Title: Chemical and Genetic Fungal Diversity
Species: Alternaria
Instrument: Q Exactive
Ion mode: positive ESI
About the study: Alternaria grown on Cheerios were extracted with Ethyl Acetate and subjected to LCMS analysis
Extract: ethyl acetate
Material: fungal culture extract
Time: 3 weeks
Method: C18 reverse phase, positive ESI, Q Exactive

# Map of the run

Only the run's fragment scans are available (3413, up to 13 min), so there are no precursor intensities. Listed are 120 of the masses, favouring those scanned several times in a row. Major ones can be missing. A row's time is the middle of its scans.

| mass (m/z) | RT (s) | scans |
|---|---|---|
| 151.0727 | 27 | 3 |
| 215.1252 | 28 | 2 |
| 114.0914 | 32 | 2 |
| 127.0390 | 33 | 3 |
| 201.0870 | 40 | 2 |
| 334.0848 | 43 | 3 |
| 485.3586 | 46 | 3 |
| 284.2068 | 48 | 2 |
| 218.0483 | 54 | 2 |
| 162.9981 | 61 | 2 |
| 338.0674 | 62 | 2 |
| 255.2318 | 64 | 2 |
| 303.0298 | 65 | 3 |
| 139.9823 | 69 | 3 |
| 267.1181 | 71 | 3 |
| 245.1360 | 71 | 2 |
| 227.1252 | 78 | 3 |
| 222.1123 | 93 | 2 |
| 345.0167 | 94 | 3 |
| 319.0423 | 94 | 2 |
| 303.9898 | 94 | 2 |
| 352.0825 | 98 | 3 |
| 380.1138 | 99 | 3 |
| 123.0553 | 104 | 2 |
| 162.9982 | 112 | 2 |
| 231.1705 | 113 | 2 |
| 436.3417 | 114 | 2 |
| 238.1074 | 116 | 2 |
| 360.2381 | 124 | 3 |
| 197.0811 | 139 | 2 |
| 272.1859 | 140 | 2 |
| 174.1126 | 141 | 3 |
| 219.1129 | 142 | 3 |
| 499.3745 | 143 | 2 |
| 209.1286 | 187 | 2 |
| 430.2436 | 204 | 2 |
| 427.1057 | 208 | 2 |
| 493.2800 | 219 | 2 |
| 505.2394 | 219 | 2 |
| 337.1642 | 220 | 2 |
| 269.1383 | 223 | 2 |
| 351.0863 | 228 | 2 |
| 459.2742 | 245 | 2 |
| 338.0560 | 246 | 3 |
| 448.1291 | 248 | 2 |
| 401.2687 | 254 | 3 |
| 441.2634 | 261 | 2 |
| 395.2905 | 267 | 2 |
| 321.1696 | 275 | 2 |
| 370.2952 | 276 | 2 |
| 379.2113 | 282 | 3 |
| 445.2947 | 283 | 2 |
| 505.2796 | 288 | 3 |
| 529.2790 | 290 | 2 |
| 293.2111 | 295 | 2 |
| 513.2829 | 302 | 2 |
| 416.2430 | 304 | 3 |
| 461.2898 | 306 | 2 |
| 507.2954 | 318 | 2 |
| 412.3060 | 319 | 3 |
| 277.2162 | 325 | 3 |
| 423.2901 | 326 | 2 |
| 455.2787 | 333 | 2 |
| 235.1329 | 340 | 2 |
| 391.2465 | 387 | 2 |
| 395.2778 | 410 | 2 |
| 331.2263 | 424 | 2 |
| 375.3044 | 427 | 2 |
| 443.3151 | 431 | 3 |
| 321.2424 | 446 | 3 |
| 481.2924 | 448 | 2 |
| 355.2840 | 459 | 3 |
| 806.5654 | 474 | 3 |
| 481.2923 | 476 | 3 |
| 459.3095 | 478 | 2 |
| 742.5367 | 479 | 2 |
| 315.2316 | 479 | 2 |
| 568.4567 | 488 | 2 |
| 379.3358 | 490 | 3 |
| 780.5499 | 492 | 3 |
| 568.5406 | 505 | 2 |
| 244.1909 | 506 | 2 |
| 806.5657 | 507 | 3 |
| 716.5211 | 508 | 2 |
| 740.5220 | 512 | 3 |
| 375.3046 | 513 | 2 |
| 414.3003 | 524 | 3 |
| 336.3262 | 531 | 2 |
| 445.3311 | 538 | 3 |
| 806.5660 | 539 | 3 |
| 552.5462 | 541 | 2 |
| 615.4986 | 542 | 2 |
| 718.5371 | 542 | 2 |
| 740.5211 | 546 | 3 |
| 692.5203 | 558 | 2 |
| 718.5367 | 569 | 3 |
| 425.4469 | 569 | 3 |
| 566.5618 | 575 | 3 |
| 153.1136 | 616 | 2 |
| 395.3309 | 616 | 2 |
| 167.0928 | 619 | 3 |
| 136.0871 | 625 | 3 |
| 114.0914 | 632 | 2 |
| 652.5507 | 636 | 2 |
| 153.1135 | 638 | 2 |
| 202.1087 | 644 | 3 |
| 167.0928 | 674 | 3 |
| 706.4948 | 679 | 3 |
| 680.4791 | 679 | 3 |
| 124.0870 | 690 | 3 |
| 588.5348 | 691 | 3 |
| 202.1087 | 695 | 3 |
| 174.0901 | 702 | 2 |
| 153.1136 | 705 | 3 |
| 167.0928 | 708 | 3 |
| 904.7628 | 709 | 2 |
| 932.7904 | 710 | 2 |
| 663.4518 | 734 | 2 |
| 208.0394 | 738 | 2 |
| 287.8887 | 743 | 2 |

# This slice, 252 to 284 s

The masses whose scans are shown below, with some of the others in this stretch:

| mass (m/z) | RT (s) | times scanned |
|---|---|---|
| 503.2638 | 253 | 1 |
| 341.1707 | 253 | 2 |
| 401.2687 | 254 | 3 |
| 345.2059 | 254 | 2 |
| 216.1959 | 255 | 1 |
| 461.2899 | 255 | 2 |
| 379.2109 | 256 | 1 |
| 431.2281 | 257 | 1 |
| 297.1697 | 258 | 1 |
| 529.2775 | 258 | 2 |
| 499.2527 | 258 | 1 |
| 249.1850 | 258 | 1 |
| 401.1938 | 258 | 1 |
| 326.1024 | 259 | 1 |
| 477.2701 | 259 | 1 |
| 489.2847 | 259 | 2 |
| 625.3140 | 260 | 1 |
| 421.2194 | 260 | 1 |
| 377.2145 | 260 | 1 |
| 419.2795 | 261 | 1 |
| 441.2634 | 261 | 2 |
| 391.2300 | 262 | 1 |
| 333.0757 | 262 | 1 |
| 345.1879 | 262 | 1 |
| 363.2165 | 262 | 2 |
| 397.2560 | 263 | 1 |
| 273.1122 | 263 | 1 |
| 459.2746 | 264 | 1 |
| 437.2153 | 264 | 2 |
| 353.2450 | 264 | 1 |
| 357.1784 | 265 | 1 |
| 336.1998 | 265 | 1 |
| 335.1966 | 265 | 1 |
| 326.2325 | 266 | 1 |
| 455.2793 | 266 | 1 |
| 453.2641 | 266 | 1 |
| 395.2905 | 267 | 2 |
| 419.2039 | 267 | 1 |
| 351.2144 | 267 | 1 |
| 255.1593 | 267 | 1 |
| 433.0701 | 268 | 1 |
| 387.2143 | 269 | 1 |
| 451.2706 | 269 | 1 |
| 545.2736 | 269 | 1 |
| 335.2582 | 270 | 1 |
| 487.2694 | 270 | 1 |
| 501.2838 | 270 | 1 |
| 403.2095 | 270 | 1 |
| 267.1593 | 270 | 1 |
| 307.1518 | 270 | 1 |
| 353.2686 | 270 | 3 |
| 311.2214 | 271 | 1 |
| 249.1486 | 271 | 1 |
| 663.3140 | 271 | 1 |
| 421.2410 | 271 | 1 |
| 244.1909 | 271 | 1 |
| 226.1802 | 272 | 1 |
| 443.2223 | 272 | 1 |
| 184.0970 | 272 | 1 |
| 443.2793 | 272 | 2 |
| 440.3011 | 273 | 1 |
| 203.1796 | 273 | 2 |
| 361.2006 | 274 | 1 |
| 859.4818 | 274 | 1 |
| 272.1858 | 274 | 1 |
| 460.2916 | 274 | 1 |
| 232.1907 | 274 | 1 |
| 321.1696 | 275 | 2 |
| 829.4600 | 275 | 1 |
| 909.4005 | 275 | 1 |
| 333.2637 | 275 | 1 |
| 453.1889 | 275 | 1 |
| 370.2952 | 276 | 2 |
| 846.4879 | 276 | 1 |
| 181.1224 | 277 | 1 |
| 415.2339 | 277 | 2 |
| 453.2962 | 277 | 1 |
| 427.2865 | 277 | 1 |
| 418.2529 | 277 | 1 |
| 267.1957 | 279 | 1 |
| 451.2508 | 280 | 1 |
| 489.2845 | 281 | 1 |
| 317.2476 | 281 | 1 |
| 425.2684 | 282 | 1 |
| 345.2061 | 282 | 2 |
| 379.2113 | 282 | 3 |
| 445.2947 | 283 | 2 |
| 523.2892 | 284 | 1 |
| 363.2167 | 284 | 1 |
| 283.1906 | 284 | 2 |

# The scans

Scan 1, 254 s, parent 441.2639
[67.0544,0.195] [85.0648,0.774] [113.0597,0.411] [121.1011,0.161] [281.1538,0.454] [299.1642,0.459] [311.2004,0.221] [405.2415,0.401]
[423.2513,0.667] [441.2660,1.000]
The ion is C27H37O5+.
Annotated peaks:
  m/z 441.2660 C27H37O5+ precursor
  m/z 405.2415 C27H33O3+ (loss of 2 H2O)
  m/z 311.2004 C21H27O2+
  m/z 299.1642 C19H23O3+
  m/z 281.1538 C19H21O2+
  m/z 113.0597 C6H9O2+
  m/z 85.0648 C5H9O+
  m/z 67.0544 C5H7+

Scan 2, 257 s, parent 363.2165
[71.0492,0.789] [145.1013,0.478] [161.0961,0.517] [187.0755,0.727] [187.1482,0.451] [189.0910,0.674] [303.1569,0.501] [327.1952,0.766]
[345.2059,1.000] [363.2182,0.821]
The ion is C21H31O5+.
Annotated peaks:
  m/z 363.2182 C21H31O5+ precursor
  m/z 345.2059 C21H29O4+ (loss of H2O)
  m/z 327.1952 C21H27O3+ (loss of 2 H2O)
  m/z 189.0910 C12H13O2+
  m/z 187.1482 C14H19+
  m/z 187.0755 C12H11O2+
  m/z 161.0961 C11H13O+
  m/z 145.1013 C11H13+
  m/z 71.0492 C4H7O+

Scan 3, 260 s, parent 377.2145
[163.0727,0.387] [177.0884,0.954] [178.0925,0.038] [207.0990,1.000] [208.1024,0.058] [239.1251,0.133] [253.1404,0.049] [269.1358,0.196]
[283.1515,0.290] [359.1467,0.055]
C14H28N6O6, [M+H]+, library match (level 2). SMILES COCN(CO)c1nc(N(COC)COC)nc(N(COC)COC)n1.
Annotated peaks:
  m/z 283.1515 C11H19N6O3+
  m/z 253.1404 C9H21N2O6+
  m/z 207.0990 C8H11N6O+
  m/z 177.0884 C7H9N6+
  m/z 163.0727 C6H7N6+

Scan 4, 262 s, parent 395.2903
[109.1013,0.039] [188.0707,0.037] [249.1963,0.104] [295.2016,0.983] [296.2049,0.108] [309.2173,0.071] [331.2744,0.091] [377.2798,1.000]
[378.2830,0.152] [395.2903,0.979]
Ion C22H39N2O4+, likely [M+H]+ of C22H38N2O4; structure open.
Annotated peaks:
  m/z 395.2903 C22H39N2O4+ precursor
  m/z 377.2798 C22H37N2O3+ (loss of H2O)
  m/z 331.2744 C21H35N2O+ (loss of CH2O2 + H2O)
  m/z 309.2173 C17H29N2O3+ (loss of C5H10O)
  m/z 295.2016 C16H27N2O3+
  m/z 249.1963 C15H25N2O+

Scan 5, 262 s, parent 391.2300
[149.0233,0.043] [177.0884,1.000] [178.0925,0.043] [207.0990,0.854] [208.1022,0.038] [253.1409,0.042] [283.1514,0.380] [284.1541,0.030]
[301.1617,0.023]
[M+H]+, C15H30N6O6, COCN(COC)c1nc(N(COC)COC)nc(N(COC)COC)n1, Hexa(methoxymethyl)melamine [level 2]. Belongs to Organic nitrogen compounds / Organonitrogen compounds.
Annotated peaks:
  m/z 301.1617 C11H21N6O4+ (loss of C4H10O2)
  m/z 207.0990 C8H11N6O+
  m/z 177.0884 C7H9N6+

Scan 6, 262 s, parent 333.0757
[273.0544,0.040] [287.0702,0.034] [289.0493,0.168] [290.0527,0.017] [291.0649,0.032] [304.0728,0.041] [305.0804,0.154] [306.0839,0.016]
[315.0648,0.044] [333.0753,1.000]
The ion is C20H13O5+.
Annotated peaks:
  m/z 333.0753 C20H13O5+ precursor
  m/z 315.0648 C20H11O4+ (loss of H2O)
  m/z 305.0804 C19H13O4+ (loss of CO)
  m/z 304.0728 C19H12O4+•
  m/z 291.0649 C18H11O4+ (loss of C2H2O)
  m/z 287.0702 C19H11O3+ (loss of CH2O2)

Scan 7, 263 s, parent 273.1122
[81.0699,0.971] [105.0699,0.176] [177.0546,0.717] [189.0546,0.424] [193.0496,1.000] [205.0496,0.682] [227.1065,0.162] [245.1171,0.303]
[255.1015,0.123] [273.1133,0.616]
The ion is C16H17O4+.
Annotated peaks:
  m/z 273.1133 C16H17O4+ precursor
  m/z 255.1015 C16H15O3+ (loss of H2O)
  m/z 245.1171 C15H17O3+ (loss of CO)
  m/z 227.1065 C15H15O2+ (loss of CH2O2)
  m/z 205.0496 C11H9O4+ (loss of C5H8)
  m/z 193.0496 C10H9O4+ (loss of C6H8)
  m/z 189.0546 C11H9O3+ (loss of C5H8O)
  m/z 177.0546 C10H9O3+ (loss of C6H8O)
  m/z 105.0699 C8H9+
  m/z 81.0699 C6H9+

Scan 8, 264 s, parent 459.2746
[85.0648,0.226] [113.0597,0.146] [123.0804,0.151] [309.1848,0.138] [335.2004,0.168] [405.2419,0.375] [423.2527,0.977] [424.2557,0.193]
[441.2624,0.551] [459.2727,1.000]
The ion is C27H39O6+. Class: Steroids and steroid derivatives.
Annotated peaks:
  m/z 459.2727 C27H39O6+ precursor
  m/z 441.2624 C27H37O5+ (loss of H2O)
  m/z 423.2527 C27H35O4+ (loss of 2 H2O)
  m/z 405.2419 C27H33O3+ (loss of 3 H2O)
  m/z 309.1848 C21H25O2+
  m/z 123.0804 C8H11O+
  m/z 113.0597 C6H9O2+
  m/z 85.0648 C5H9O+

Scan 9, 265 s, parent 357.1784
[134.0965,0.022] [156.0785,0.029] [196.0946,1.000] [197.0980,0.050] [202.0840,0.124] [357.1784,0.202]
Ion C18H26N2NaO4+, likely [M+Na]+ of C18H26N2O4; structure open. Class: Carboxylic acids and derivatives.
Annotated peaks:
  m/z 357.1784 C18H26N2NaO4+ precursor
  m/z 202.0840 C10H13NNaO2+
  m/z 196.0946 C8H15NNaO3+
Structure candidates for C18H26N2O4 [M+Na]+, most likely first:
  Simplicilliumtide H, CCC(C)C(NC(C)=O)C(=O)N(C)C(Cc1ccccc1)C(=O)O (28%)
  CC(=O)NC(CC(C)C)C(=O)N(C)C(Cc1ccccc1)C(=O)O (in silico) (10%)
  CC(NC(=O)C(C)(C)C)C(=O)N(C)C(Cc1ccccc1)C(=O)O (6%)
  other (56%)

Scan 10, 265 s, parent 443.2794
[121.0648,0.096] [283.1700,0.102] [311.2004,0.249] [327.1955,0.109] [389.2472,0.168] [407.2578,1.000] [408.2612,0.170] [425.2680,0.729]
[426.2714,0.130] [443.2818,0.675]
The ion is C27H39O5+.
Annotated peaks:
  m/z 443.2818 C27H39O5+ precursor
  m/z 425.2680 C27H37O4+ (loss of H2O)
  m/z 407.2578 C27H35O3+ (loss of 2 H2O)
  m/z 389.2472 C27H33O2+ (loss of 3 H2O)
  m/z 327.1955 C21H27O3+
  m/z 311.2004 C21H27O2+
  m/z 283.1700 C19H23O2+
  m/z 121.0648 C8H9O+

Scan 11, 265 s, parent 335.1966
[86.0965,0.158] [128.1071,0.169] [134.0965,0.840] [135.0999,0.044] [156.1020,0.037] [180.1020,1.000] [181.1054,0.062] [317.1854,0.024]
Elutes with scan 9, and the two masses fit one molecule, C18H26N2O4, as [M+Na]+ there and [M+H]+ here. So this ion is probably C18H27N2O4+.
Annotated peaks:
  m/z 180.1020 C10H14NO2+
  m/z 134.0965 C9H12N+
  m/z 128.1071 C7H14NO+
  m/z 86.0965 C5H12N+

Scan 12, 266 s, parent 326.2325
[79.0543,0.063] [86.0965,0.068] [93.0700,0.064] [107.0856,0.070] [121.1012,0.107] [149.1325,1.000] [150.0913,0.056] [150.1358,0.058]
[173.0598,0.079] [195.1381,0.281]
The ion is C18H32NO4+.
Annotated peaks:
  m/z 195.1381 C12H19O2+
  m/z 173.0598 C11H9O2+
  m/z 150.0913 C9H12NO+
  m/z 149.1325 C11H17+
  m/z 107.0856 C8H11+
  m/z 93.0700 C7H9+
  m/z 86.0965 C5H12N+
  m/z 79.0543 C6H7+

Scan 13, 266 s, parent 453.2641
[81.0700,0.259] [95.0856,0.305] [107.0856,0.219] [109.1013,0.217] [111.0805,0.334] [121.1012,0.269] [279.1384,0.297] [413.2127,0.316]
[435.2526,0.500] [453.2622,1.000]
The ion is C28H37O5+.
Annotated peaks:
  m/z 453.2622 C28H37O5+ precursor
  m/z 435.2526 C28H35O4+ (loss of H2O)
  m/z 279.1384 C19H19O2+
  m/z 111.0805 C7H11O+
  m/z 109.1013 C8H13+
  m/z 107.0856 C8H11+
  m/z 95.0856 C7H11+
  m/z 81.0700 C6H9+

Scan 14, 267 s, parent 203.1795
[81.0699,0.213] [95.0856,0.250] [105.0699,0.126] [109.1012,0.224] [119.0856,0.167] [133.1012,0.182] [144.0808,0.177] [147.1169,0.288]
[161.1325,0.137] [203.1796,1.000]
The ion is C15H23+.
Annotated peaks:
  m/z 203.1796 C15H23+ precursor
  m/z 161.1325 C12H17+ (loss of C3H6)
  m/z 147.1169 C11H15+ (loss of C4H8)
  m/z 119.0856 C9H11+ (loss of C6H12)
  m/z 109.1012 C8H13+ (loss of C7H10)
  m/z 105.0699 C8H9+ (loss of C7H14)
  m/z 95.0856 C7H11+
  m/z 81.0699 C6H9+

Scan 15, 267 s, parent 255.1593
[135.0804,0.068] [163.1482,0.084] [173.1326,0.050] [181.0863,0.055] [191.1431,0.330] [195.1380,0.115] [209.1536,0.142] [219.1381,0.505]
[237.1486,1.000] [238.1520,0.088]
Ion C14H23O4+, likely [M+H]+ of C14H22O4; structure open.
Annotated peaks:
  m/z 237.1486 C14H21O3+ (loss of H2O)
  m/z 219.1381 C14H19O2+ (loss of 2 H2O)
  m/z 209.1536 C13H21O2+ (loss of CH2O2)
  m/z 195.1380 C12H19O2+ (loss of C2H4O2)
  m/z 191.1431 C13H19O+ (loss of CH2O2 + H2O)
  m/z 181.0863 C10H13O3+ (loss of C4H10O)
  m/z 173.1326 C13H17+
  m/z 163.1482 C12H19+ (loss of C2H4O4)
  m/z 135.0804 C9H11O+

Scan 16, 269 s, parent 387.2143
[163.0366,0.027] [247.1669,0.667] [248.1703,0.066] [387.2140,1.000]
Ion C21H32NaO5+, likely [M+Na]+ of C21H32O5; structure open.
Annotated peaks:
  m/z 387.2140 C21H32NaO5+ precursor
  m/z 247.1669 C14H24NaO2+
  m/z 163.0366 C7H8NaO3+
Structure candidates for C21H32O5 [M+Na]+, most likely first:
  Talarolutin B, CC1CC(=O)C2=C(O1)OC1(C)CCC3C(C)(C)C(O)CC(O)C3(C)C1C2 (22%)
  Tricycloalternarene 6a, CC(CCC(O)C(C)(C)O)C1=CCC2(C)OC3=C(CC12)C(=O)CCC3O (11%)
  Tricycloalternarene E, CC(CO)CCCC(C)C1=CCC2(C)OC3=C(CC12O)C(=O)C(O)CC3 (11%)
  Tricycloalternarene 6b, CC(CCC(O)C(C)(C)O)C1=CCC2(C)OC3=C(CC12)C(=O)C(O)CC3 (8%)
  other (48%)

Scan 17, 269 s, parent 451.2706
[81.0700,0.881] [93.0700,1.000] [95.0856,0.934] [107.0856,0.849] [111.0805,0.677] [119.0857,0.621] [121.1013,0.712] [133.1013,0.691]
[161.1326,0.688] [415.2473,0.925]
Ion C25H39O7+, likely [M+H]+ of C25H38O7; structure open.
Annotated peaks:
  m/z 415.2473 C25H35O5+ (loss of 2 H2O)
  m/z 161.1326 C12H17+
  m/z 119.0857 C9H11+
  m/z 111.0805 C7H11O+
  m/z 107.0856 C8H11+
  m/z 95.0856 C7H11+
  m/z 93.0700 C7H9+
  m/z 81.0700 C6H9+

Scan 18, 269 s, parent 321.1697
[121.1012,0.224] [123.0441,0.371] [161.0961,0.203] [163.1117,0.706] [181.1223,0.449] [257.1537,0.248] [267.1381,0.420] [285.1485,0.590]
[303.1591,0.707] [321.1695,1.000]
Ion C18H25O5+, likely [M+H]+ of C18H24O5; structure open.
Annotated peaks:
  m/z 321.1695 C18H25O5+ precursor
  m/z 303.1591 C18H23O4+ (loss of H2O)
  m/z 285.1485 C18H21O3+ (loss of 2 H2O)
  m/z 267.1381 C18H19O2+ (loss of 3 H2O)
  m/z 257.1537 C17H21O2+ (loss of CH2O2 + H2O)
  m/z 181.1223 C11H17O2+
  m/z 163.1117 C11H15O+
  m/z 161.0961 C11H13O+
  m/z 123.0441 C7H7O2+
Structure candidates for C18H24O5 [M+H]+, most likely first:
  CC12CCC3C(CCC4(O)C(O)C(=O)C=CC34O)C1CCC2=O (4%)
  Tricycloalternarene L, CC(CCC(=O)O)C1=CCC2(C)OC3=C(CC12)C(=O)CCC3O (3%)
  Tricycloalternarene a, CC(CCC(=O)O)C1=CCC2(C)OC3=C(CC12)C(=O)C(O)CC3 (3%)
  other (90%)

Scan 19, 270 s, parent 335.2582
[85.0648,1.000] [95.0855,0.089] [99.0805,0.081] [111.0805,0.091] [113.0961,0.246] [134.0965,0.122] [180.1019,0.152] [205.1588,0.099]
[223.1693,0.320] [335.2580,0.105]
The ion is C21H35O3+.
Annotated peaks:
  m/z 335.2580 C21H35O3+ precursor
  m/z 223.1693 C14H23O2+
  m/z 205.1588 C14H21O+
  m/z 113.0961 C7H13O+
  m/z 111.0805 C7H11O+
  m/z 99.0805 C6H11O+
  m/z 95.0855 C7H11+
  m/z 85.0648 C5H9O+

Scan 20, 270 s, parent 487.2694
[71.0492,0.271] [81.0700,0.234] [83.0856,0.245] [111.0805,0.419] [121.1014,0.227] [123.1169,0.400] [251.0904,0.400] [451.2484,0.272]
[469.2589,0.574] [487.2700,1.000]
The ion is C28H39O7+.
Annotated peaks:
  m/z 487.2700 C28H39O7+ precursor
  m/z 469.2589 C28H37O6+ (loss of H2O)
  m/z 451.2484 C28H35O5+ (loss of 2 H2O)
  m/z 111.0805 C7H11O+
  m/z 83.0856 C6H11+
  m/z 81.0700 C6H9+
  m/z 71.0492 C4H7O+

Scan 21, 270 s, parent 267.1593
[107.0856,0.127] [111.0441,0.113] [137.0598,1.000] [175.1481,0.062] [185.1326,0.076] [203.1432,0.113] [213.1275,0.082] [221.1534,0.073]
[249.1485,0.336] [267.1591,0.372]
The ion is C15H23O4+.
Annotated peaks:
  m/z 267.1591 C15H23O4+ precursor
  m/z 249.1485 C15H21O3+ (loss of H2O)
  m/z 221.1534 C14H21O2+ (loss of CH2O2)
  m/z 213.1275 C15H17O+ (loss of 3 H2O)
  m/z 203.1432 C14H19O+ (loss of CH2O2 + H2O)
  m/z 185.1326 C14H17+
  m/z 175.1481 C13H19+ (loss of C2H4O4)
  m/z 137.0598 C8H9O2+
  m/z 111.0441 C6H7O2+
  m/z 107.0856 C8H11+

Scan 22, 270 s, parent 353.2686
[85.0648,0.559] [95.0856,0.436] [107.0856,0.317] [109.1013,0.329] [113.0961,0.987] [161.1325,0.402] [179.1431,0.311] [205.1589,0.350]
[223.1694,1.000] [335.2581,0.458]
Tentative composition C21H37O4+.
Annotated peaks:
  m/z 335.2581 C21H35O3+ (loss of H2O)
  m/z 223.1694 C14H23O2+
  m/z 205.1589 C14H21O+
  m/z 179.1431 C12H19O+
  m/z 161.1325 C12H17+
  m/z 113.0961 C7H13O+
  m/z 109.1013 C8H13+
  m/z 107.0856 C8H11+
  m/z 95.0856 C7H11+
  m/z 85.0648 C5H9O+

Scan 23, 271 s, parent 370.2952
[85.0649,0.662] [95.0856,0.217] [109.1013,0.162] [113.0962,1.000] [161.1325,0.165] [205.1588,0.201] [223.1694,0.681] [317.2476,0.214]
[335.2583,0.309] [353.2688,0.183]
Ion C21H40NO4+, likely [M+NH4]+ of C21H36O4; structure open.
Annotated peaks:
  m/z 353.2688 C21H37O4+ (loss of NH3)
  m/z 335.2583 C21H35O3+ (loss of H2O + NH3)
  m/z 317.2476 C21H33O2+ (loss of 2 H2O + NH3)
  m/z 223.1694 C14H23O2+
  m/z 161.1325 C12H17+
  m/z 113.0962 C7H13O+
  m/z 109.1013 C8H13+
  m/z 95.0856 C7H11+
  m/z 85.0649 C5H9O+

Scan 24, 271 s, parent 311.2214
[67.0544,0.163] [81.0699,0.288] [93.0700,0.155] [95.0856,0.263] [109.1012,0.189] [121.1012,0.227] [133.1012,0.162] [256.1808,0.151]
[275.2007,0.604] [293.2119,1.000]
The ion is C18H31O4+.
Annotated peaks:
  m/z 293.2119 C18H29O3+ (loss of H2O)
  m/z 275.2007 C18H27O2+ (loss of 2 H2O)
  m/z 109.1012 C8H13+
  m/z 95.0856 C7H11+
  m/z 93.0700 C7H9+
  m/z 81.0699 C6H9+
  m/z 67.0544 C5H7+

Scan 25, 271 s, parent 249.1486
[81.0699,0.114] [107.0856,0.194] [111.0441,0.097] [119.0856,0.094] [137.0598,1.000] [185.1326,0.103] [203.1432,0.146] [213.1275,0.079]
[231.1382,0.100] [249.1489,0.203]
The ion is C15H21O3+.
Annotated peaks:
  m/z 249.1489 C15H21O3+ precursor
  m/z 231.1382 C15H19O2+ (loss of H2O)
  m/z 213.1275 C15H17O+ (loss of 2 H2O)
  m/z 203.1432 C14H19O+ (loss of CH2O2)
  m/z 185.1326 C14H17+ (loss of CH2O2 + H2O)
  m/z 137.0598 C8H9O2+
  m/z 119.0856 C9H11+
  m/z 111.0441 C6H7O2+
  m/z 107.0856 C8H11+
  m/z 81.0699 C6H9+

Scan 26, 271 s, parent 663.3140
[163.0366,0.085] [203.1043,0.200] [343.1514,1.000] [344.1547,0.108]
Elutes with scan 18, and together they fit one molecule, C18H24O5, as [M+H]+ there and [2M+Na]+ here. So this ion is probably C36H48NaO10+.
Annotated peaks:
  m/z 343.1514 C18H24NaO5+
  m/z 203.1043 C11H16NaO2+
  m/z 163.0366 C7H8NaO3+

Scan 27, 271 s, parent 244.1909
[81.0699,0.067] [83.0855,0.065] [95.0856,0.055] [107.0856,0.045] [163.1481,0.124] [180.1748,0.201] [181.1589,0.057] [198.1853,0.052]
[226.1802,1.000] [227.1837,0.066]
Ion C13H26NO3+, likely [M+H]+ of C13H25NO3; structure open. Class: Fatty Acyls.
Annotated peaks:
  m/z 226.1802 C13H24NO2+ (loss of H2O)
  m/z 198.1853 C12H24NO+ (loss of CH2O2)
  m/z 181.1589 C12H21O+ (loss of CH5NO2)
  m/z 180.1748 C12H22N+ (loss of CH2O2 + H2O)
  m/z 163.1481 C12H19+
  m/z 107.0856 C8H11+
  m/z 95.0856 C7H11+
  m/z 83.0855 C6H11+
  m/z 81.0699 C6H9+
Structure candidates for C13H25NO3 [M+H]+, most likely first:
  13-amino-13-oxotridecanoic acid, NC(=O)CCCCCCCCCCCC(=O)O (in silico) (21%)
  other (79%)

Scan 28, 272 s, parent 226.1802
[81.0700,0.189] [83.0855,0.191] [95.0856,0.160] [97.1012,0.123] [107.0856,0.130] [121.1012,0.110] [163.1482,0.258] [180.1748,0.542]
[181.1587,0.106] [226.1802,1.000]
Elutes with scan 27, and the two masses fit one molecule, C13H25NO3, as [M+H]+ there and [M+H-H2O]+ here. That would make the ion C13H24NO2+.
Annotated peaks:
  m/z 226.1802 C13H24NO2+ precursor
  m/z 181.1587 C12H21O+ (loss of CH3NO)
  m/z 180.1748 C12H22N+ (loss of CH2O2)
  m/z 163.1482 C12H19+ (loss of CH5NO2)
  m/z 107.0856 C8H11+
  m/z 97.1012 C7H13+
  m/z 95.0856 C7H11+
  m/z 83.0855 C6H11+
  m/z 81.0700 C6H9+

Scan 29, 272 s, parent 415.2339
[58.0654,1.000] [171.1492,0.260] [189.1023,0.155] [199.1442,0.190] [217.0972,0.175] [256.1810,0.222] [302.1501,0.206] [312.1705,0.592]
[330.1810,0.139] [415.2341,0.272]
Putatively Tentoxin (C22H30N4O4, [M+H]+): CC(C)CC1NC(=O)C(C)N(C)C(=O)CNC(=O)C(=Cc2ccccc2)N(C)C1=O Regioisomers cannot be ruled out by MS2. Class: Organic acids and derivatives > Carboxylic acids and derivatives.
Annotated peaks:
  m/z 415.2341 C22H31N4O4+ precursor
  m/z 330.1810 C18H24N3O3+ (loss of C4H7NO)
  m/z 312.1705 C18H22N3O2+
  m/z 302.1501 C16H20N3O3+
  m/z 256.1810 C16H22N3+
  m/z 217.0972 C12H13N2O2+
  m/z 199.1442 C10H19N2O2+
  m/z 189.1023 C11H13N2O+
  m/z 171.1492 C9H19N2O+
  m/z 58.0654 C3H8N+

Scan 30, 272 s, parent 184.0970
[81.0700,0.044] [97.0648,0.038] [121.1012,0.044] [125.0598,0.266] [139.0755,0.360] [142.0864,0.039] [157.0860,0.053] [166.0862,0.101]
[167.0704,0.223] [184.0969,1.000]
Ion C9H14NO3+, likely [M+H]+ of C9H13NO3; structure open.
Annotated peaks:
  m/z 184.0969 C9H14NO3+ precursor
  m/z 167.0704 C9H11O3+ (loss of NH3)
  m/z 166.0862 C9H12NO2+ (loss of H2O)
  m/z 157.0860 C8H13O3+ (loss of HCN)
  m/z 142.0864 C7H12NO2+ (loss of C2H2O)
  m/z 139.0755 C8H11O2+ (loss of CH3NO)
  m/z 125.0598 C7H9O2+ (loss of C2H5NO)
  m/z 97.0648 C6H9O+ (loss of C3H5NO2)
  m/z 81.0700 C6H9+
Structure candidates for C9H13NO3 [M+H]+, most likely first:
  3-Aipta, CC(=O)C1=C(O)C(C(C)C)NC1=O (15%)
  other (85%)

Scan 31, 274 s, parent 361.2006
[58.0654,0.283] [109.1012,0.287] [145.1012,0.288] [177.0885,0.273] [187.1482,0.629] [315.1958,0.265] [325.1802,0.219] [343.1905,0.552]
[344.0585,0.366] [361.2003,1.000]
The ion is C21H29O5+.
Annotated peaks:
  m/z 361.2003 C21H29O5+ precursor
  m/z 343.1905 C21H27O4+ (loss of H2O)
  m/z 325.1802 C21H25O3+ (loss of 2 H2O)
  m/z 315.1958 C20H27O3+ (loss of CH2O2)
  m/z 187.1482 C14H19+
  m/z 145.1012 C11H13+
  m/z 109.1012 C8H13+

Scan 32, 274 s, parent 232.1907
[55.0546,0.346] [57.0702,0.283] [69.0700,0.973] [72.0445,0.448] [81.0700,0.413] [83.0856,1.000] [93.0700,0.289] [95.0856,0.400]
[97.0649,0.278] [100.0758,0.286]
The ion is C12H26NO3+.
Annotated peaks:
  m/z 100.0758 C5H10NO+
  m/z 97.0649 C6H9O+
  m/z 95.0856 C7H11+
  m/z 93.0700 C7H9+
  m/z 83.0856 C6H11+
  m/z 81.0700 C6H9+
  m/z 72.0445 C3H6NO+
  m/z 69.0700 C5H9+
  m/z 57.0702 C4H9+
  m/z 55.0546 C4H7+

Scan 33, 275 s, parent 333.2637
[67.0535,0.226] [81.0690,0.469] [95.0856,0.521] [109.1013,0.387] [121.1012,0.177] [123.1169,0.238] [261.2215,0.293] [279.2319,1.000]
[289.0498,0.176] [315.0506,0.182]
Ion C18H37O5+, likely [M+H]+ of C18H36O5; structure open. Class: Fatty Acyls.
Annotated peaks:
  m/z 279.2319 C18H31O2+ (loss of 3 H2O)
  m/z 261.2215 C18H29O+
  m/z 109.1013 C8H13+
  m/z 95.0856 C7H11+
  m/z 81.0690 C6H9+
  m/z 67.0535 C5H7+

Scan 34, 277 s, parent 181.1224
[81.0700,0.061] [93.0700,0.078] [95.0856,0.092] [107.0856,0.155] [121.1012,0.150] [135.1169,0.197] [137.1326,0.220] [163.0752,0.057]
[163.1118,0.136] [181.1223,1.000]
C11H16O2, [M+H]+: Dihydroactinidiolide or an isomer (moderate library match). CC1(C)CCCC2(C)OC(=O)C=C12. (Benzofurans).
Annotated peaks:
  m/z 181.1223 C11H17O2+ precursor
  m/z 163.1118 C11H15O+ (loss of H2O)
  m/z 137.1326 C10H17+ (loss of CO2)
  m/z 135.1169 C10H15+ (loss of CH2O2)
  m/z 107.0856 C8H11+ (loss of C3H6O2)
  m/z 95.0856 C7H11+ (loss of C4H6O2)
  m/z 93.0700 C7H9+ (loss of C4H8O2)
  m/z 81.0700 C6H9+

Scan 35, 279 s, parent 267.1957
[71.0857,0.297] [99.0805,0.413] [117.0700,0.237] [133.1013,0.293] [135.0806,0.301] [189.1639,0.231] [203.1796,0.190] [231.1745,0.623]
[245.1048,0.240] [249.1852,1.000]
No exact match. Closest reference: FA 18:2;O ([M+H]+ 297.2424), shifted by -30.0470 (-C2H6). 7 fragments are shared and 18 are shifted. So [M+H]+ of C16H26O3. The formula is firmer than the structure.
Annotated peaks:
  m/z 249.1852 C16H25O2+ (loss of H2O)
  m/z 231.1745 C16H23O+ (loss of 2 H2O)
  m/z 203.1796 C15H23+ (loss of CH2O2 + H2O)
  m/z 135.0806 C9H11O+
  m/z 117.0700 C9H9+
  m/z 99.0805 C6H11O+

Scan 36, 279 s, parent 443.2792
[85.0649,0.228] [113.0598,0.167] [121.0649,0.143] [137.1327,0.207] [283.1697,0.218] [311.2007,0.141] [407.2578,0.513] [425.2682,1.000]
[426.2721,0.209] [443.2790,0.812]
The ion is C27H39O5+.
Annotated peaks:
  m/z 443.2790 C27H39O5+ precursor
  m/z 425.2682 C27H37O4+ (loss of H2O)
  m/z 407.2578 C27H35O3+ (loss of 2 H2O)
  m/z 311.2007 C21H27O2+
  m/z 283.1697 C19H23O2+
  m/z 137.1327 C10H17+
  m/z 121.0649 C8H9O+
  m/z 113.0598 C6H9O2+
  m/z 85.0649 C5H9O+

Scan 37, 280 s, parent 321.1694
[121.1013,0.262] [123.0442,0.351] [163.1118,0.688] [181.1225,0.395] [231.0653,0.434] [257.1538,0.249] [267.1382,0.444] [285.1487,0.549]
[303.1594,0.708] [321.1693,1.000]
Ion C18H25O5+, likely [M+H]+ of C18H24O5; structure open.
Annotated peaks:
  m/z 321.1693 C18H25O5+ precursor
  m/z 303.1594 C18H23O4+ (loss of H2O)
  m/z 285.1487 C18H21O3+ (loss of 2 H2O)
  m/z 267.1382 C18H19O2+ (loss of 3 H2O)
  m/z 257.1538 C17H21O2+ (loss of CH2O2 + H2O)
  m/z 181.1225 C11H17O2+
  m/z 163.1118 C11H15O+
  m/z 123.0442 C7H7O2+
Structure candidates for C18H24O5 [M+H]+, most likely first:
  CC12CCC3C(CCC4(O)C(O)C(=O)C=CC34O)C1CCC2=O (4%)
  Tricycloalternarene L, CC(CCC(=O)O)C1=CCC2(C)OC3=C(CC12)C(=O)CCC3O (3%)
  Tricycloalternarene a, CC(CCC(=O)O)C1=CCC2(C)OC3=C(CC12)C(=O)C(O)CC3 (3%)
  other (90%)

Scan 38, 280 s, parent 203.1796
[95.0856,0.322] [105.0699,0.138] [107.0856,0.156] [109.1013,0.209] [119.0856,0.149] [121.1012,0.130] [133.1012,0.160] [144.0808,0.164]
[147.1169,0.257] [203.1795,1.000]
The ion is C15H23+.
Annotated peaks:
  m/z 203.1795 C15H23+ precursor
  m/z 147.1169 C11H15+ (loss of C4H8)
  m/z 119.0856 C9H11+ (loss of C6H12)
  m/z 109.1013 C8H13+ (loss of C7H10)
  m/z 107.0856 C8H11+ (loss of C7H12)
  m/z 105.0699 C8H9+ (loss of C7H14)
  m/z 95.0856 C7H11+

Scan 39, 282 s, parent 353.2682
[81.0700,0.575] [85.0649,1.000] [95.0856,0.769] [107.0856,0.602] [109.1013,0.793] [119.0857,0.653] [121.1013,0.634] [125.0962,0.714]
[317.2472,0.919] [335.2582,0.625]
The ion is C21H37O4+.
Annotated peaks:
  m/z 335.2582 C21H35O3+ (loss of H2O)
  m/z 317.2472 C21H33O2+ (loss of 2 H2O)
  m/z 125.0962 C8H13O+
  m/z 119.0857 C9H11+
  m/z 109.1013 C8H13+
  m/z 107.0856 C8H11+
  m/z 95.0856 C7H11+
  m/z 85.0649 C5H9O+
  m/z 81.0700 C6H9+

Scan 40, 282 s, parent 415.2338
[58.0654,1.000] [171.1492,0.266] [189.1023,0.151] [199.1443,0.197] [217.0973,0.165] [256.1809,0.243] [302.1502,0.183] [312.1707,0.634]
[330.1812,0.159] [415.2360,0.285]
Putatively Tentoxin (C22H30N4O4, [M+H]+): CC(C)CC1NC(=O)C(C)N(C)C(=O)CNC(=O)C(=Cc2ccccc2)N(C)C1=O No standard was run, so an isomer is possible. Class: Organic acids and derivatives / Carboxylic acids and derivatives.
Annotated peaks:
  m/z 415.2360 C22H31N4O4+ precursor
  m/z 330.1812 C18H24N3O3+ (loss of C4H7NO)
  m/z 312.1707 C18H22N3O2+
  m/z 302.1502 C16H20N3O3+
  m/z 256.1809 C16H22N3+
  m/z 217.0973 C12H13N2O2+
  m/z 199.1443 C10H19N2O2+
  m/z 189.1023 C11H13N2O+
  m/z 171.1492 C9H19N2O+
  m/z 58.0654 C3H8N+

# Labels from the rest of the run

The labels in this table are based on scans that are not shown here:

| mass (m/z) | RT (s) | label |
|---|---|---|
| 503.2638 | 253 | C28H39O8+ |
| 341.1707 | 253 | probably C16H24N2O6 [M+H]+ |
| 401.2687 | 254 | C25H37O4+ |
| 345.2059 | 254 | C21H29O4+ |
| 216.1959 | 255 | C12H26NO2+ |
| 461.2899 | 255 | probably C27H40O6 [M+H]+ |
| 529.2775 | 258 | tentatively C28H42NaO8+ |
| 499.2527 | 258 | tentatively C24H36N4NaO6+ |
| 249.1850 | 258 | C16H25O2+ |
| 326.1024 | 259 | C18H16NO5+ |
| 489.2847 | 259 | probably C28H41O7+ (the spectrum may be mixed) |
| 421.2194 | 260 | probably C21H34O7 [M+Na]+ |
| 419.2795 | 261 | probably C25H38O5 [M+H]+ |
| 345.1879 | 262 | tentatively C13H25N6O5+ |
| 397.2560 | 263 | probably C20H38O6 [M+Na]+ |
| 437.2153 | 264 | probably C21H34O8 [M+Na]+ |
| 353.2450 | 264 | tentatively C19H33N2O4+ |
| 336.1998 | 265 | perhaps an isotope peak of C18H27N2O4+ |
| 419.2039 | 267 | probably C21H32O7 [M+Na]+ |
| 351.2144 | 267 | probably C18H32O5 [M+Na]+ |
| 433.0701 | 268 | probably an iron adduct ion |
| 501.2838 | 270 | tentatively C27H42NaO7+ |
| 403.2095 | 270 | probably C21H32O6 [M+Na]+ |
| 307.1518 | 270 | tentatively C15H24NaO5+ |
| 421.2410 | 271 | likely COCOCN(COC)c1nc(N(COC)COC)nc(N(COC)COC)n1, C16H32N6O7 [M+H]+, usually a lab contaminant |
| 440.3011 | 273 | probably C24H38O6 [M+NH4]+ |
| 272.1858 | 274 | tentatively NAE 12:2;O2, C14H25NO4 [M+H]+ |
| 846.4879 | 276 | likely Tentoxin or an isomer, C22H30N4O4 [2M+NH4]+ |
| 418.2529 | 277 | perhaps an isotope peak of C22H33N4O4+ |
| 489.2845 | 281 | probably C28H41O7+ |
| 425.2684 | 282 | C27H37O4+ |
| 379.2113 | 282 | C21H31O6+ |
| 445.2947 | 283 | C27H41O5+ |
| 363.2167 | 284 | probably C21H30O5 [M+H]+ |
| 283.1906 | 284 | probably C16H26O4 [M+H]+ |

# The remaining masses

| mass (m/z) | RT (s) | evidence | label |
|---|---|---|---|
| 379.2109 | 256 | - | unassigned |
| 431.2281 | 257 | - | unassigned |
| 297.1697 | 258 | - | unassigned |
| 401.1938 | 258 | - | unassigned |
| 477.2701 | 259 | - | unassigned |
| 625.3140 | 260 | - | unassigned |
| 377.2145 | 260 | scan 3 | putatively COCN(CO)c1nc(N(COC)COC)nc(N(COC)COC)n1, C14H28N6O6 [M+H]+, usually a lab contaminant |
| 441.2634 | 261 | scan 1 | C27H37O5+ |
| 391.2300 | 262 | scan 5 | putatively Hexa(methoxymethyl)melamine, C15H30N6O6 [M+H]+, usually a lab contaminant |
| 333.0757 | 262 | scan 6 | C20H13O5+ |
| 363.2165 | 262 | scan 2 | C21H31O5+ |
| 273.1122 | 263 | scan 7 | C16H17O4+ |
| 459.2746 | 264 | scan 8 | C27H39O6+ |
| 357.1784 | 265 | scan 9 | probably C18H26N2O4 [M+Na]+ |
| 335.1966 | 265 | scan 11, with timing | probably [M+H]+ of the molecule that gives 357.1784 (C18H26N2O4) |
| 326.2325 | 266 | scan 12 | C18H32NO4+ |
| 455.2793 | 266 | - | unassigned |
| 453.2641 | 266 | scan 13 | C28H37O5+ |
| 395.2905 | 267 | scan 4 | probably C22H38N2O4 [M+H]+ |
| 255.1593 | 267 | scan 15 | probably C14H22O4 [M+H]+ |
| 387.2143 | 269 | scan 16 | probably C21H32O5 [M+Na]+ |
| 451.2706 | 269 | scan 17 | probably C25H38O7 [M+H]+ |
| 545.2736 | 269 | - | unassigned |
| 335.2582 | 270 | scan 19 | C21H35O3+ |
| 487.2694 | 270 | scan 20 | C28H39O7+ |
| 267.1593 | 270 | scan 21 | C15H23O4+ |
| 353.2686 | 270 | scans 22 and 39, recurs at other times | tentatively C21H37O4+ (perhaps background, or a peak's tail) |
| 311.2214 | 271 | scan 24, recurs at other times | C18H31O4+ (perhaps background, or a peak's tail) |
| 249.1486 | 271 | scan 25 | C15H21O3+ |
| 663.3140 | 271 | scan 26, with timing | probably [2M+Na]+ of the molecule that gives 321.1696 (C18H24O5) |
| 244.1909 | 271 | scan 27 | probably C13H25NO3 [M+H]+ |
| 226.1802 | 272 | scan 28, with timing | probably [M+H-H2O]+ of the molecule that gives 244.1909 (C13H25NO3) |
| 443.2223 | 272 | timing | probably [M+Na]+ of the molecule that gives 421.2410 (likely COCOCN(COC)c1nc(N(COC)COC)nc(N(COC)COC)n1), usually a lab contaminant |
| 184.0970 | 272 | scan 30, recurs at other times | probably C9H13NO3 [M+H]+ (perhaps background, or a peak's tail) |
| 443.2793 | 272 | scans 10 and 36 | C27H39O5+ |
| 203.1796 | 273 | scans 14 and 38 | C15H23+ |
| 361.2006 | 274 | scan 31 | C21H29O5+ |
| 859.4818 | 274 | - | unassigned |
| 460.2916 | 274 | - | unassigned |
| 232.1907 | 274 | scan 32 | C12H26NO3+ |
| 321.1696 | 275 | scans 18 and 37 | probably C18H24O5 [M+H]+ |
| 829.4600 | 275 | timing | probably [2M+H]+ of the molecule that gives 846.4879 (likely Tentoxin or an isomer) |
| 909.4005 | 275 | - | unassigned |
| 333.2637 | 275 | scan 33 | probably C18H36O5 [M+H]+ |
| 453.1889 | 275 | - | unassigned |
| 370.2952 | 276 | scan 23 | probably C21H36O4 [M+NH4]+ |
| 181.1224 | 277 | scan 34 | tentatively Dihydroactinidiolide or an isomer, C11H16O2 [M+H]+ |
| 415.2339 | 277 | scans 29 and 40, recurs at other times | putatively Tentoxin or an isomer, C22H30N4O4 [M+H]+ (perhaps background, or a peak's tail) |
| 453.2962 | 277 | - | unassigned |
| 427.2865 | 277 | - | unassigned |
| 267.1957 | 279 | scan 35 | probably C16H26O3 [M+H]+ |
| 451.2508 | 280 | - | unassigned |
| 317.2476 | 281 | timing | probably [M+H-2H2O]+ of the molecule that gives 370.2952 (C21H36O4) |
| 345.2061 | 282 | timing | probably [M+H-H2O]+ of the molecule that gives 363.2167 (C21H30O5) |
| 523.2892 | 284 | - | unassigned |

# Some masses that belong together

- At 265 s, 2 masses probably come from one molecule, C18H26N2O4: 357.1784 [M+Na]+ and 335.1966 [M+H]+.
- At 271 s, 2 masses probably come from one molecule, likely COCOCN(COC)c1nc(N(COC)COC)nc(N(COC)COC)n1 (C16H32N6O7), usually a lab contaminant: 421.2410 [M+H]+ and 443.2223 [M+Na]+.
- At 271 s, 2 masses probably come from one molecule, C13H25NO3: 244.1909 [M+H]+ and 226.1802 [M+H-H2O]+.
- At 275 s, 2 masses probably come from one molecule, C18H24O5: 321.1696 [M+H]+ and 663.3140 [2M+Na]+.
- At 276 s, 2 masses probably come from one molecule, C21H36O4: 370.2952 [M+NH4]+ and 317.2476 [M+H-2H2O]+.
- At 276 s, 2 masses probably come from one molecule, likely Tentoxin or an isomer (C22H30N4O4): 846.4879 [2M+NH4]+ and 829.4600 [2M+H]+.
- At 284 s, 2 masses probably come from one molecule, C21H30O5: 363.2167 [M+H]+ and 345.2061 [M+H-H2O]+.